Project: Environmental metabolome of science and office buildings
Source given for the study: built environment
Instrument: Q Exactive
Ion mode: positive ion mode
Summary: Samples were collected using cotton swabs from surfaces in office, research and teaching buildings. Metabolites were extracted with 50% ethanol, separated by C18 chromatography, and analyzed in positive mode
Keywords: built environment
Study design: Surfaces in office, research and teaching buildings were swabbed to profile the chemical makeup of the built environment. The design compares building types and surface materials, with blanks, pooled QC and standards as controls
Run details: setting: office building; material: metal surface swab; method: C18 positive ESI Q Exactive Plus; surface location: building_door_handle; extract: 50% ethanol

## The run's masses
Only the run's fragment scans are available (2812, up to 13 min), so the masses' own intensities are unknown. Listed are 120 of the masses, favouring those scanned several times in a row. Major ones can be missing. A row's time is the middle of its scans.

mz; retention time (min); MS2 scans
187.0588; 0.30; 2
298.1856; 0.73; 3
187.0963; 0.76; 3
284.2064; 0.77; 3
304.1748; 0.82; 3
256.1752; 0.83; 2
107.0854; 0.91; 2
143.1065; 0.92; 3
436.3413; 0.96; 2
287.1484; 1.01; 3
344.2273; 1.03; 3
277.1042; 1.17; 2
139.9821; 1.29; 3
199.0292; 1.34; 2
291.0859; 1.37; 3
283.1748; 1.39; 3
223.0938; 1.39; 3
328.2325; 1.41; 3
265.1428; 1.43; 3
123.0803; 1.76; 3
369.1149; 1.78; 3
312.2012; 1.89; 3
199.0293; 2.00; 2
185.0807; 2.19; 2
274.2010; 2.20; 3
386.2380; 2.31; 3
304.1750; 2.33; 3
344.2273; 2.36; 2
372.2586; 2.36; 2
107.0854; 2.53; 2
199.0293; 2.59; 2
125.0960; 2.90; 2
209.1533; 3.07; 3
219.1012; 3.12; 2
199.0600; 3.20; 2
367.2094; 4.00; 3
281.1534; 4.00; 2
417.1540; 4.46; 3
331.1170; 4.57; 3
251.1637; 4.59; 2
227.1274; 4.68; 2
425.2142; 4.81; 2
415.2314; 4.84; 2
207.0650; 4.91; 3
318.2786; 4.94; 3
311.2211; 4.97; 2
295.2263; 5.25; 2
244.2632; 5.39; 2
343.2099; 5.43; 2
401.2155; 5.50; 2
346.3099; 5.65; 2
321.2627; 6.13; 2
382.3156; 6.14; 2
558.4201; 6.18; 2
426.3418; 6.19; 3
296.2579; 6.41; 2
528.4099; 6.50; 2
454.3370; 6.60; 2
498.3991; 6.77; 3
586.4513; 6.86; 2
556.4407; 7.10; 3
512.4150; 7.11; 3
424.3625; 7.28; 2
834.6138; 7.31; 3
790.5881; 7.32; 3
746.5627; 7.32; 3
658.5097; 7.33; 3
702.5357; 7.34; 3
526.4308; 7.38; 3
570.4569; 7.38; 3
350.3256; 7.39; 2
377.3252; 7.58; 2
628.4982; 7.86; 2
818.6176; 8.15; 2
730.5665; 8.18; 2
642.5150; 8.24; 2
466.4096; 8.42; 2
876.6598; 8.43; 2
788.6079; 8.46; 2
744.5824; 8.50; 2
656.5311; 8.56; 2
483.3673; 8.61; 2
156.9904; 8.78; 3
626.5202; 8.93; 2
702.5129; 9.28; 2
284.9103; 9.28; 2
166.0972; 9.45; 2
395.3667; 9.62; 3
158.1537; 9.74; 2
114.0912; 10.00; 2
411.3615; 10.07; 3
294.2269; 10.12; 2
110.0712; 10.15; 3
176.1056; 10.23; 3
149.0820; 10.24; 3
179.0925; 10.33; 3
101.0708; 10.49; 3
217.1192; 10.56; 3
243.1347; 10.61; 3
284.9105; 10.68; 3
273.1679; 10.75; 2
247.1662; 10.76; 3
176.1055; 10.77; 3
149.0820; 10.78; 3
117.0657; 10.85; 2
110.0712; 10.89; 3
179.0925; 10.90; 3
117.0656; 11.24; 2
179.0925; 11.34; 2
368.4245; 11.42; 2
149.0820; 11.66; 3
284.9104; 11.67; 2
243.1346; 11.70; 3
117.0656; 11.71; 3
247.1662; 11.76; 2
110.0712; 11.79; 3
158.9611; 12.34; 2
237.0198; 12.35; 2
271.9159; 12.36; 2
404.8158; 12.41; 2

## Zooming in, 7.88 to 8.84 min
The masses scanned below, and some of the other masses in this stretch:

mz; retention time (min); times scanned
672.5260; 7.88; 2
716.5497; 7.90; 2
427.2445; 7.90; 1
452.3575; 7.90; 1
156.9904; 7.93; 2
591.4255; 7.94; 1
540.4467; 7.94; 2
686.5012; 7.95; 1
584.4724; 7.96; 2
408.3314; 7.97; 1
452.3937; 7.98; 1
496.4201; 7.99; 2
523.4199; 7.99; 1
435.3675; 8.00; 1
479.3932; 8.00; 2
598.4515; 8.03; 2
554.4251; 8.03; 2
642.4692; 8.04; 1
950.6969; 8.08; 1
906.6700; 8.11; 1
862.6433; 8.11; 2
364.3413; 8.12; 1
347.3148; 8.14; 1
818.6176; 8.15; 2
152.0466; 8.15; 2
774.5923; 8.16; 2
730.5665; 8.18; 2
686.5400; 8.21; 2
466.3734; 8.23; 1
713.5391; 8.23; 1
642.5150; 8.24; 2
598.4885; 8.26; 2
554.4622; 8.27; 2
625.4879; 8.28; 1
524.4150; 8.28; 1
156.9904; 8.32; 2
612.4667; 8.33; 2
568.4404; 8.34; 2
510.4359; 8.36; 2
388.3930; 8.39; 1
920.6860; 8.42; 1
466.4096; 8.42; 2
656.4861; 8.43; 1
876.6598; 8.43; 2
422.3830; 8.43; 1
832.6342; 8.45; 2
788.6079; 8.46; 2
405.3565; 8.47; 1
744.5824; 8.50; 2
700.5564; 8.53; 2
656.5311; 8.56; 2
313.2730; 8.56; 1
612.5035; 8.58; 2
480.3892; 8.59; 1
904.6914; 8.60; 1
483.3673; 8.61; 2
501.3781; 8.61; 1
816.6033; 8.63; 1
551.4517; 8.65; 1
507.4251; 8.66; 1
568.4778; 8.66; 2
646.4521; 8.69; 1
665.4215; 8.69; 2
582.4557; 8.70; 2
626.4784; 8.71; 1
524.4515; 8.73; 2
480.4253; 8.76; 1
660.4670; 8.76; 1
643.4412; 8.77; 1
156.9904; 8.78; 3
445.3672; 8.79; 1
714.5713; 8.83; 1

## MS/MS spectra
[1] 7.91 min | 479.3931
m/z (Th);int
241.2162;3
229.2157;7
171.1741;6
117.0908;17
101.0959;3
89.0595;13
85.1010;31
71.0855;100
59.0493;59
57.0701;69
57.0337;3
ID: Ion formula C26H55O7+; adduct and structure open.

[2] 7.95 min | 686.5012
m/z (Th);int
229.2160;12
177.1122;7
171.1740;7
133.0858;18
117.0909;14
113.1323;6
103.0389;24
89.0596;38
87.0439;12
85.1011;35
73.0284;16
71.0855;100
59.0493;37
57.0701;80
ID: [M+NH4]+ of C34H68O12; a weak lead is CCCCCCCCCCCCCCOCCOCCOCCOCCOCCOCCOCCOCCOCCOCC(=O)O or something close to it.

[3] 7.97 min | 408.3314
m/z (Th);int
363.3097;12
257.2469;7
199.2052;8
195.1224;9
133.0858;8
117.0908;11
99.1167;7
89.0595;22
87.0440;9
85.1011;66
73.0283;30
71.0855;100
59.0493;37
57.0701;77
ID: Ion C21H46NO6+, likely [M+NH4]+ of C21H42O6; structure open.

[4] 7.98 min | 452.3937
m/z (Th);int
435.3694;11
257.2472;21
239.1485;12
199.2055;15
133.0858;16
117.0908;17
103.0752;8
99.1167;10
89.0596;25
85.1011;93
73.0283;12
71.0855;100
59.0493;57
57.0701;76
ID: [M+NH4]+ of C24H50O6; a weak lead is CCCCCCCCCCCCCCOCCOCCOCCOCCOCCO or something close to it. Class: Organooxygen compounds.
Structure candidates for C24H50O6 [M+NH4]+, most likely first:
- CCCCCCCCCCCCCCOCCOCCOCCOCCOCCO (0.35)
- not listed (0.65)

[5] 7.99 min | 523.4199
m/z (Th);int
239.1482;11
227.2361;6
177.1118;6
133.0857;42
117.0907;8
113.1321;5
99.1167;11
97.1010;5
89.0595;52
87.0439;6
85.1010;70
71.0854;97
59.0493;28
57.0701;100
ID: Ion formula C28H59O8+; adduct and structure open.

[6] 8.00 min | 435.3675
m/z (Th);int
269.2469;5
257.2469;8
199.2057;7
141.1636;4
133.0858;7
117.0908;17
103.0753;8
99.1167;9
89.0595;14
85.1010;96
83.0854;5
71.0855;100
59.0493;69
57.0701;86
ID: Elutes with scan 4, and together they fit one molecule, C24H50O6, as [M+NH4]+ there and [M+H]+ here. That would make the ion C24H51O6+.

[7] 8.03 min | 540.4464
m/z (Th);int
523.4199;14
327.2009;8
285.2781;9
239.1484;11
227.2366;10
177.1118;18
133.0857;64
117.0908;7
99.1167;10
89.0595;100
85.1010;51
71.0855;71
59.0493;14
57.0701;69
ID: Ion C28H62NO8+, likely [M+NH4]+ of C28H58O8; structure open.
Structure candidates for C28H58O8 [M+NH4]+, most likely first:
- CCCCCCCCCCCCCCOCCOCCOCCOCCOCCOCCOCCO (0.48)
- not listed (0.52)

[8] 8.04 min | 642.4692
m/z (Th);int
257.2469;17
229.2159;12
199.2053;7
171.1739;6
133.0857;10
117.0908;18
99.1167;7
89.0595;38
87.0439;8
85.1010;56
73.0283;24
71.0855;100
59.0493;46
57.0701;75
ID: By mass alone: 89.0595 C4H9O2+, 85.1010 C6H13+, 71.0855 C5H11+, 59.0493 C3H7O+, 57.0701 C4H9+. Possible markers: 89.0595 (polyethylene glycol unit). Ranked ion formulas (unconfirmed): C32H69NO9P+, score 0.16.

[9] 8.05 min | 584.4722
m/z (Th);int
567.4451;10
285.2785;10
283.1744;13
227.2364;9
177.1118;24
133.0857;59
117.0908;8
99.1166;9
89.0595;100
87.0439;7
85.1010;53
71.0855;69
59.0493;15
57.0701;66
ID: Ion formula C30H66NO9+; adduct and structure open.

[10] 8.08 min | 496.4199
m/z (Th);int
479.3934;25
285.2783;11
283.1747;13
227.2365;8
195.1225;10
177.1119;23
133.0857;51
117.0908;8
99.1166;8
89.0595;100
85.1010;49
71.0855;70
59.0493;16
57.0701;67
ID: Ion C26H58NO7+, likely [M+NH4]+ of C26H54O7; structure open.

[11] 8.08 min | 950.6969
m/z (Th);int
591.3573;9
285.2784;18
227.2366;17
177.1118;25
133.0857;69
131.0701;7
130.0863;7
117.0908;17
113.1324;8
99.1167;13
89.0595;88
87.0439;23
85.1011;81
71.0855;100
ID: Ion C47H100NO17+, likely [M+NH4]+ of C47H96O17; structure open.
Structure candidates for C47H96O17 [M+NH4]+, most likely first:
- CCCCCCCCCCCCCOCCOCCOCCOCCOCCOCCOCCOCCOCCCOCCCOCCOCCOCCOCCOCCOCCO (0.06)
- CCCCCCCCCCCCOCC(C)OCC(C)OCC(C)OCCOCCOCCOCCOCCOCCOCCOCCOCCOCCOCCOCCOCCO (in silico) (0.04)
- not listed (0.90)

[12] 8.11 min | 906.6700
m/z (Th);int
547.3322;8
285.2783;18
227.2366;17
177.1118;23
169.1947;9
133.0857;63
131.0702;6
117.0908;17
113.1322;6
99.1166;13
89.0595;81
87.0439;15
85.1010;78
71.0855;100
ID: Ion C45H96NO16+, likely [M+NH4]+ of C45H92O16; structure open.
Structure candidates for C45H92O16 [M+NH4]+, most likely first:
- CCCCCCCCCCCCOCC(C)OCC(C)OCC(C)OCCOCCOCCOCCOCCOCCOCCOCCOCCOCCOCCOCCO (in silico) (0.15)
- CCCCCCCCCCCCCCCOCCOCCOCCOCCOCCOCCOCCOCCOCCOCCOCCOCCOCCOCCOCCO (0.10)
- not listed (0.75)

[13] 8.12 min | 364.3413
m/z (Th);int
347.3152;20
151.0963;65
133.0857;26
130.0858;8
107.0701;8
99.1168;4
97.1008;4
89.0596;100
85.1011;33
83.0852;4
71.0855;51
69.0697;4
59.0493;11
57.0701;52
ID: Precursor loses NH3 to 347.3152. [M+NH4]+ of C20H42O4; a weak lead is 2-[2-(2-tetradecoxyethoxy)ethoxy]ethanol, CCCCCCCCCCCCCCOCCOCCOCCO or something close to it.

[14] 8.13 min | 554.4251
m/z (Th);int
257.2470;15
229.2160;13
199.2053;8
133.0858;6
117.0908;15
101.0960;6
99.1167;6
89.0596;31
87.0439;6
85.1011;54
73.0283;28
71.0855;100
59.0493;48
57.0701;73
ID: Ion C28H60NO9+, likely [M+NH4]+ of C28H56O9; structure open.

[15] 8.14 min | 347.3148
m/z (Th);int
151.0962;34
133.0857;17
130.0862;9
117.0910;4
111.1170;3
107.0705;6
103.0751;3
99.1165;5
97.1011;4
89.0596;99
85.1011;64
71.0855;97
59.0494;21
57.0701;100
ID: Appears at about the same time as scan 13, and the two masses fit one molecule, C20H42O4, as [M+NH4]+ there and [M+H]+ here. The ion is then C20H43O4+.

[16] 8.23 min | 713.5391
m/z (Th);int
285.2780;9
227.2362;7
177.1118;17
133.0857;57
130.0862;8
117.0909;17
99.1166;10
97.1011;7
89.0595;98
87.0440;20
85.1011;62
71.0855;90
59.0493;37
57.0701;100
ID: Ion formula C37H77O12+; adduct and structure open. Class: Organooxygen compounds.

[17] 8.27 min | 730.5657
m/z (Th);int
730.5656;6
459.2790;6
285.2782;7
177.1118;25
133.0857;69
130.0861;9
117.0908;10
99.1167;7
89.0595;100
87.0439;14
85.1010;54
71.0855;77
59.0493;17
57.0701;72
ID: Ion C37H80NO12+, likely [M+NH4]+ of C37H76O12; structure open.
Structure candidates for C37H76O12 [M+NH4]+, most likely first:
- CCCCCCCCCCCCOCC(C)OCC(C)OCC(C)OCCOCCOCCOCCOCCOCCOCCOCCO (in silico) (0.12)
- CCCCCCCCCCCCCCCOCCOCCOCCOCCOCCOCCOCCOCCOCCOCCOCCO (0.06)
- not listed (0.82)

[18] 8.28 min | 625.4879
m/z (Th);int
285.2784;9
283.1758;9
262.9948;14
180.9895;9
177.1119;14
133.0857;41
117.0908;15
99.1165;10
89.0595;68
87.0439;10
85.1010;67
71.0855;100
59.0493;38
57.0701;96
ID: Ion C33H69O10+, likely [M+H]+ of C33H68O10; structure open.

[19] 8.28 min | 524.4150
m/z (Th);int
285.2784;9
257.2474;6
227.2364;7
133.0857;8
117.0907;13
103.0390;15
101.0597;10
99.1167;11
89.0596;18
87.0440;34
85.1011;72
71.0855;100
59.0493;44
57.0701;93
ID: Best ion formula, uncertain: C27H58NO8+.

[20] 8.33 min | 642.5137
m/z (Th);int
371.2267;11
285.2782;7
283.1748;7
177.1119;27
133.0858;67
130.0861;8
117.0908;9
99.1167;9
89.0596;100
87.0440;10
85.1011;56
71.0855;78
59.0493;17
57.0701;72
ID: Elutes with scan 18, and together they fit one molecule, C33H68O10, as [M+H]+ there and [M+NH4]+ here. That would make the ion C33H72NO10+.

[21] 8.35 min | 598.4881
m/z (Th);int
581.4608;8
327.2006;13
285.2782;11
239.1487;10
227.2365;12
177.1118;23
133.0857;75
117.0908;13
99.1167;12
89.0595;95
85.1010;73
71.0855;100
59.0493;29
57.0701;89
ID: Ion formula C31H68NO9+; adduct and structure open.

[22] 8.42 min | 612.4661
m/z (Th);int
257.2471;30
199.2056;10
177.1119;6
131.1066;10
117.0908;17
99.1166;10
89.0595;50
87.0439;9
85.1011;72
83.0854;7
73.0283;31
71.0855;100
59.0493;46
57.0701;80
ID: By mass alone: 89.0595 C4H9O2+, 85.1011 C6H13+, 71.0855 C5H11+, 59.0493 C3H7O+, 57.0701 C4H9+. Possible markers: 89.0595 (polyethylene glycol unit). Ranked ion formulas (unconfirmed): C31H66NO10+, score 0.08.

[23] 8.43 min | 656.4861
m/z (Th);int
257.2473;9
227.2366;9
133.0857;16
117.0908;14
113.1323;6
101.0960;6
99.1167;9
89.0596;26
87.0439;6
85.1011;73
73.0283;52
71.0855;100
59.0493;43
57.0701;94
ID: By mass alone: 85.1011 C6H13+, 73.0283 C3H5O2+, 71.0855 C5H11+, 59.0493 C3H7O+, 57.0701 C4H9+.

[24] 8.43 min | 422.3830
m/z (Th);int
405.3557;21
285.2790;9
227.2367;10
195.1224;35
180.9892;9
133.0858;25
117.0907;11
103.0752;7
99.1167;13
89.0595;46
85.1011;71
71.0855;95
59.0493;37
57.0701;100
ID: Precursor loses NH3 to 405.3557. [M+NH4]+ of C23H48O5; a weak lead is 2-[2-[2-(2-pentadecoxyethoxy)ethoxy]ethoxy]ethanol, CCCCCCCCCCCCCCCOCCOCCOCCOCCO or something close to it.
Structure candidates for C23H48O5 [M+NH4]+, most likely first:
- 2-[2-[2-(2-pentadecoxyethoxy)ethoxy]ethoxy]ethanol, CCCCCCCCCCCCCCCOCCOCCOCCOCCO (0.38)
- not listed (0.62)

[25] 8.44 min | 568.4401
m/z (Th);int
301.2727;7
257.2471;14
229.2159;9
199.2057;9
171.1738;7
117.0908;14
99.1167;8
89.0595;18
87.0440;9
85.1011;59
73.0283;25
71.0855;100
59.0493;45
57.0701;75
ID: Ion C29H62NO9+, likely [M+NH4]+ of C29H58O9; structure open.

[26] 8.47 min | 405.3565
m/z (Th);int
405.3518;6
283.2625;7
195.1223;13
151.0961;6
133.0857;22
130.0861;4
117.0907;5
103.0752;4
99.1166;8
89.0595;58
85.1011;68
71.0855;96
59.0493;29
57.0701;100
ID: Elutes with scan 24, and the two masses fit one molecule, C23H48O5, as [M+NH4]+ there and [M+H]+ here. That would make the ion C23H49O5+.

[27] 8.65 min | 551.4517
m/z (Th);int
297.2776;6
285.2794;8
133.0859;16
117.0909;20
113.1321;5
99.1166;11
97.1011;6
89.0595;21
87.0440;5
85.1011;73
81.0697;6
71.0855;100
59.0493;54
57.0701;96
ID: Best ion formula, uncertain: C30H63O8+. A better scan would help confirm this.
Structure candidates for C30H62O8 [M+H]+, most likely first:
- CCCCCCCCCCCCCOCC(C)OCC(C)OCC(C)OCCOCCOCCOCCO (0.15)
- CCCCCCCCCCCCOCC(C)OCC(C)OCC(C)OCC(C)OCCOCCOCCO (0.09)
- CCCCCCCCCCCCCCOCC(C)OCC(C)OCCOCCOCCOCCOCCO (0.06)
- CCCCCCCCCCCCCCCOCC(C)OCCOCCOCCOCCOCCOCCO (0.03)
- CCCCCCCCCCCCCCCCOCCOCCOCCOCCOCCOCCOCCO (0.03)
- not listed (0.64)

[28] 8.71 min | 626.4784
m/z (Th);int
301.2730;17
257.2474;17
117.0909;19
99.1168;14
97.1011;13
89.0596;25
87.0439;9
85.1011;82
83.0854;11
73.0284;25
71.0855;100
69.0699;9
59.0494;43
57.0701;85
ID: By mass alone: 85.1011 C6H13+, 73.0284 C3H5O2+, 71.0855 C5H11+, 59.0494 C3H7O+, 57.0701 C4H9+. Ranked ion formulas (unconfirmed): C39H64NO5+, score 0.43.

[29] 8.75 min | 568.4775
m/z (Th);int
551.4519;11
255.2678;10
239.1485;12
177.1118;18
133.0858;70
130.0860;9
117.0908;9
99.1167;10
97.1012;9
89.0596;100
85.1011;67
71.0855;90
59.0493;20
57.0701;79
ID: Precursor loses NH3 to 551.4519. [M+NH4]+ of C30H62O8; a weak lead is CCCCCCCCCCCCCCCCOCCOCCOCCOCCOCCOCCOCCO or something close to it. Class: Organooxygen compounds.

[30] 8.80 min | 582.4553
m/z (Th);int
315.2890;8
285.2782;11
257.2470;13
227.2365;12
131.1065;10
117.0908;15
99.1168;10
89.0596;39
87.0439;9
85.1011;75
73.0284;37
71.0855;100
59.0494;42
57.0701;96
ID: Ion C30H64NO9+, likely [M+NH4]+ of C30H60O9; structure open.

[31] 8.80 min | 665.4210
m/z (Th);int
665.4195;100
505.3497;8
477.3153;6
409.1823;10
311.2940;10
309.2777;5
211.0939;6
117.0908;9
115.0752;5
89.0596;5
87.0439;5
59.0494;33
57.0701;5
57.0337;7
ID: Best ion formula, uncertain: C35H62NaO10+.

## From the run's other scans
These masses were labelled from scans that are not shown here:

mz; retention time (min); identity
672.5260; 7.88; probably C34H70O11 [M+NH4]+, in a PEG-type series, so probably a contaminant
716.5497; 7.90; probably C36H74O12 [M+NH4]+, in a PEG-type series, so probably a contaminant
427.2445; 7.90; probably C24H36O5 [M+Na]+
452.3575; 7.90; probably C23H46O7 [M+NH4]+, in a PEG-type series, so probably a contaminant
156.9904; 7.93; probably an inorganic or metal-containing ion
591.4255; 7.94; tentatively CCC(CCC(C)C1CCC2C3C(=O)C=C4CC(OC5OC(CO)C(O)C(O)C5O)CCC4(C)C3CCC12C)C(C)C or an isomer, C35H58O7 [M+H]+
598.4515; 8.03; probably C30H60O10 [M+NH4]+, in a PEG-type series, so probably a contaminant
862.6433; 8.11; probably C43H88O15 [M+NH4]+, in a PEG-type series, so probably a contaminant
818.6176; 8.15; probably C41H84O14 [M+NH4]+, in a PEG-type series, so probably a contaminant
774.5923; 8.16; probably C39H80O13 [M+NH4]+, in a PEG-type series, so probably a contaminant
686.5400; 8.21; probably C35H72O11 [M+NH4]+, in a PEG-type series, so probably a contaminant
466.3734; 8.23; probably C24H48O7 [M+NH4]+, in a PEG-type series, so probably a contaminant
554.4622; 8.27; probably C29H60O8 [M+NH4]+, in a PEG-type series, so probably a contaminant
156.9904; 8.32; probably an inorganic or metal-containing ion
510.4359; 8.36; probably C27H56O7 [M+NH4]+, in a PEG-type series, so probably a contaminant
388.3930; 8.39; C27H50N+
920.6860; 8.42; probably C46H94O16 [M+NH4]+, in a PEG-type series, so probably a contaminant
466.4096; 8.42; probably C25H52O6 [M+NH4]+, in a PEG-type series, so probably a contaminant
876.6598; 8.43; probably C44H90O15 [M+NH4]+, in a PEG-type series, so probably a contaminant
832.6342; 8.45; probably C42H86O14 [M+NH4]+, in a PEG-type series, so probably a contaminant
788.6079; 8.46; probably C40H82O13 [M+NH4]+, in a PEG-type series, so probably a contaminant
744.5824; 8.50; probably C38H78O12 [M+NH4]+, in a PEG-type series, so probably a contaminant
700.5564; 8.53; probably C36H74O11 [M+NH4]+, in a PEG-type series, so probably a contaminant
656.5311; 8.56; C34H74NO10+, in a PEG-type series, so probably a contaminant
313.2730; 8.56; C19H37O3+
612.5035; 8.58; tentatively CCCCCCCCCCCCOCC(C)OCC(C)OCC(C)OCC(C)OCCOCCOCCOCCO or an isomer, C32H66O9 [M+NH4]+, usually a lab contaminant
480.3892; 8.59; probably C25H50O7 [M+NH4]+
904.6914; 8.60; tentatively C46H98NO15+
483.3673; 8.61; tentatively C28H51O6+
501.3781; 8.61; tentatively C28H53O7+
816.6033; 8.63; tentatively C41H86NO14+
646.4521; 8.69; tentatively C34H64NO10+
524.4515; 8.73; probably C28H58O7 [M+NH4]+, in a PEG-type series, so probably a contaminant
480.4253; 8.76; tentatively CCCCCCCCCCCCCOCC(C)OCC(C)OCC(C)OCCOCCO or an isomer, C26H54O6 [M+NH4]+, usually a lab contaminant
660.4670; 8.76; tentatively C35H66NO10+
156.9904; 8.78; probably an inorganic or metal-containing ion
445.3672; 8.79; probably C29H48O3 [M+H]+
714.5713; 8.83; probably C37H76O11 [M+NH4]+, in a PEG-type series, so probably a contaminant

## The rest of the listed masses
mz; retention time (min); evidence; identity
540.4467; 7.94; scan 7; probably C28H58O8 [M+NH4]+, in a PEG-type series, so probably a contaminant
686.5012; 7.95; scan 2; tentatively CCCCCCCCCCCCCCOCCOCCOCCOCCOCCOCCOCCOCCOCCOCC(=O)O or an isomer, C34H68O12 [M+NH4]+, usually a lab contaminant
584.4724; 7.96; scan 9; C30H66NO9+, in a PEG-type series, so probably a contaminant
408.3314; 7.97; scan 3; probably C21H42O6 [M+NH4]+, in a PEG-type series, so probably a contaminant
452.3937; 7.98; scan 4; tentatively CCCCCCCCCCCCCCOCCOCCOCCOCCOCCO or an isomer, C24H50O6 [M+NH4]+, usually a lab contaminant
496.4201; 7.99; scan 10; probably C26H54O7 [M+NH4]+, in a PEG-type series, so probably a contaminant
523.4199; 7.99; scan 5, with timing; probably [M+H]+ of the molecule that gives 540.4467 (C28H58O8), in a PEG-type series, so probably a contaminant
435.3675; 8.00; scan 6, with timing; probably [M+H]+ of the molecule that gives 452.3937 (tentatively CCCCCCCCCCCCCCOCCOCCOCCOCCOCCO or an isomer), usually a lab contaminant
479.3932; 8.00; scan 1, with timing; probably [M+H]+ of the molecule that gives 496.4201 (C26H54O7), in a PEG-type series, so probably a contaminant
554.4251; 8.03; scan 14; probably C28H56O9 [M+NH4]+, in a PEG-type series, so probably a contaminant
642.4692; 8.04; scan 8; unknown
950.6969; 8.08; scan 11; probably C47H96O17 [M+NH4]+, in a PEG-type series, so probably a contaminant
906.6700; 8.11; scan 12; probably C45H92O16 [M+NH4]+, in a PEG-type series, so probably a contaminant
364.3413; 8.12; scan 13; tentatively 2-[2-(2-tetradecoxyethoxy)ethoxy]ethanol or an isomer, C20H42O4 [M+NH4]+, usually a lab contaminant
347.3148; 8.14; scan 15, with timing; probably [M+H]+ of the molecule that gives 364.3413 (tentatively 2-[2-(2-tetradecoxyethoxy)ethoxy]ethanol or an isomer), usually a lab contaminant
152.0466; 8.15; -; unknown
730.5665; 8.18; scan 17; probably C37H76O12 [M+NH4]+, in a PEG-type series, so probably a contaminant
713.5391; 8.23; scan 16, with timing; probably [M+H]+ of the molecule that gives 730.5665 (C37H76O12), in a PEG-type series, so probably a contaminant
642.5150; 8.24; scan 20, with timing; probably [M+NH4]+ of the molecule that gives 625.4879 (C33H68O10)
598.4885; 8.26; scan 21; C31H68NO9+, in a PEG-type series, so probably a contaminant
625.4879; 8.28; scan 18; probably C33H68O10 [M+H]+
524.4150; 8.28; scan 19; tentatively C27H58NO8+
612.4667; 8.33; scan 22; unknown
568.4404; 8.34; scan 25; probably C29H58O9 [M+NH4]+
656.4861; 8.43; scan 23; unknown
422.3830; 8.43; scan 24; tentatively 2-[2-[2-(2-pentadecoxyethoxy)ethoxy]ethoxy]ethanol or an isomer, C23H48O5 [M+NH4]+, usually a lab contaminant
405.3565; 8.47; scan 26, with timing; probably [M+H]+ of the molecule that gives 422.3830 (C23H48O5), usually a lab contaminant
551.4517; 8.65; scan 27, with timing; probably [M+H]+ of the molecule that gives 568.4778 (tentatively CCCCCCCCCCCCCCCCOCCOCCOCCOCCOCCOCCOCCO or an isomer), usually a lab contaminant
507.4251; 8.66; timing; probably [M+H]+ of the molecule that gives 524.4515 (C28H58O7), in a PEG-type series, so probably a contaminant
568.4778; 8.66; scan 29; tentatively CCCCCCCCCCCCCCCCOCCOCCOCCOCCOCCOCCOCCO or an isomer, C30H62O8 [M+NH4]+, usually a lab contaminant
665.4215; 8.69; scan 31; tentatively C35H62NaO10+
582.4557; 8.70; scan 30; probably C30H60O9 [M+NH4]+
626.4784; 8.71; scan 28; unknown
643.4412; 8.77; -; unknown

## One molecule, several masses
- At 7.94 min, 2 masses probably come from one molecule, C28H58O8, in a PEG-type series, so probably a contaminant: 540.4467 [M+NH4]+ and 523.4199 [M+H]+.
- At 7.98 min, 2 masses probably come from one molecule, tentatively CCCCCCCCCCCCCCOCCOCCOCCOCCOCCO or an isomer (C24H50O6), usually a lab contaminant: 452.3937 [M+NH4]+ and 435.3675 [M+H]+.
- At 7.99 min, 2 masses probably come from one molecule, C26H54O7, in a PEG-type series, so probably a contaminant: 496.4201 [M+NH4]+ and 479.3932 [M+H]+.
- At 8.12 min, 2 masses probably come from one molecule, tentatively 2-[2-(2-tetradecoxyethoxy)ethoxy]ethanol or an isomer (C20H42O4), usually a lab contaminant: 364.3413 [M+NH4]+ and 347.3148 [M+H]+.
- At 8.18 min, 2 masses probably come from one molecule, C37H76O12, in a PEG-type series, so probably a contaminant: 730.5665 [M+NH4]+ and 713.5391 [M+H]+.
- At 8.28 min, 2 masses probably come from one molecule, C33H68O10: 625.4879 [M+H]+ and 642.5150 [M+NH4]+.
- At 8.43 min, 2 masses probably come from one molecule, tentatively 2-[2-[2-(2-pentadecoxyethoxy)ethoxy]ethoxy]ethanol or an isomer (C23H48O5), usually a lab contaminant: 422.3830 [M+NH4]+ and 405.3565 [M+H]+.
- At 8.66 min, 2 masses probably come from one molecule, tentatively CCCCCCCCCCCCCCCCOCCOCCOCCOCCOCCOCCOCCO or an isomer (C30H62O8), usually a lab contaminant: 568.4778 [M+NH4]+ and 551.4517 [M+H]+.
- At 8.73 min, 2 masses probably come from one molecule, C28H58O7, in a PEG-type series, so probably a contaminant: 524.4515 [M+NH4]+ and 507.4251 [M+H]+.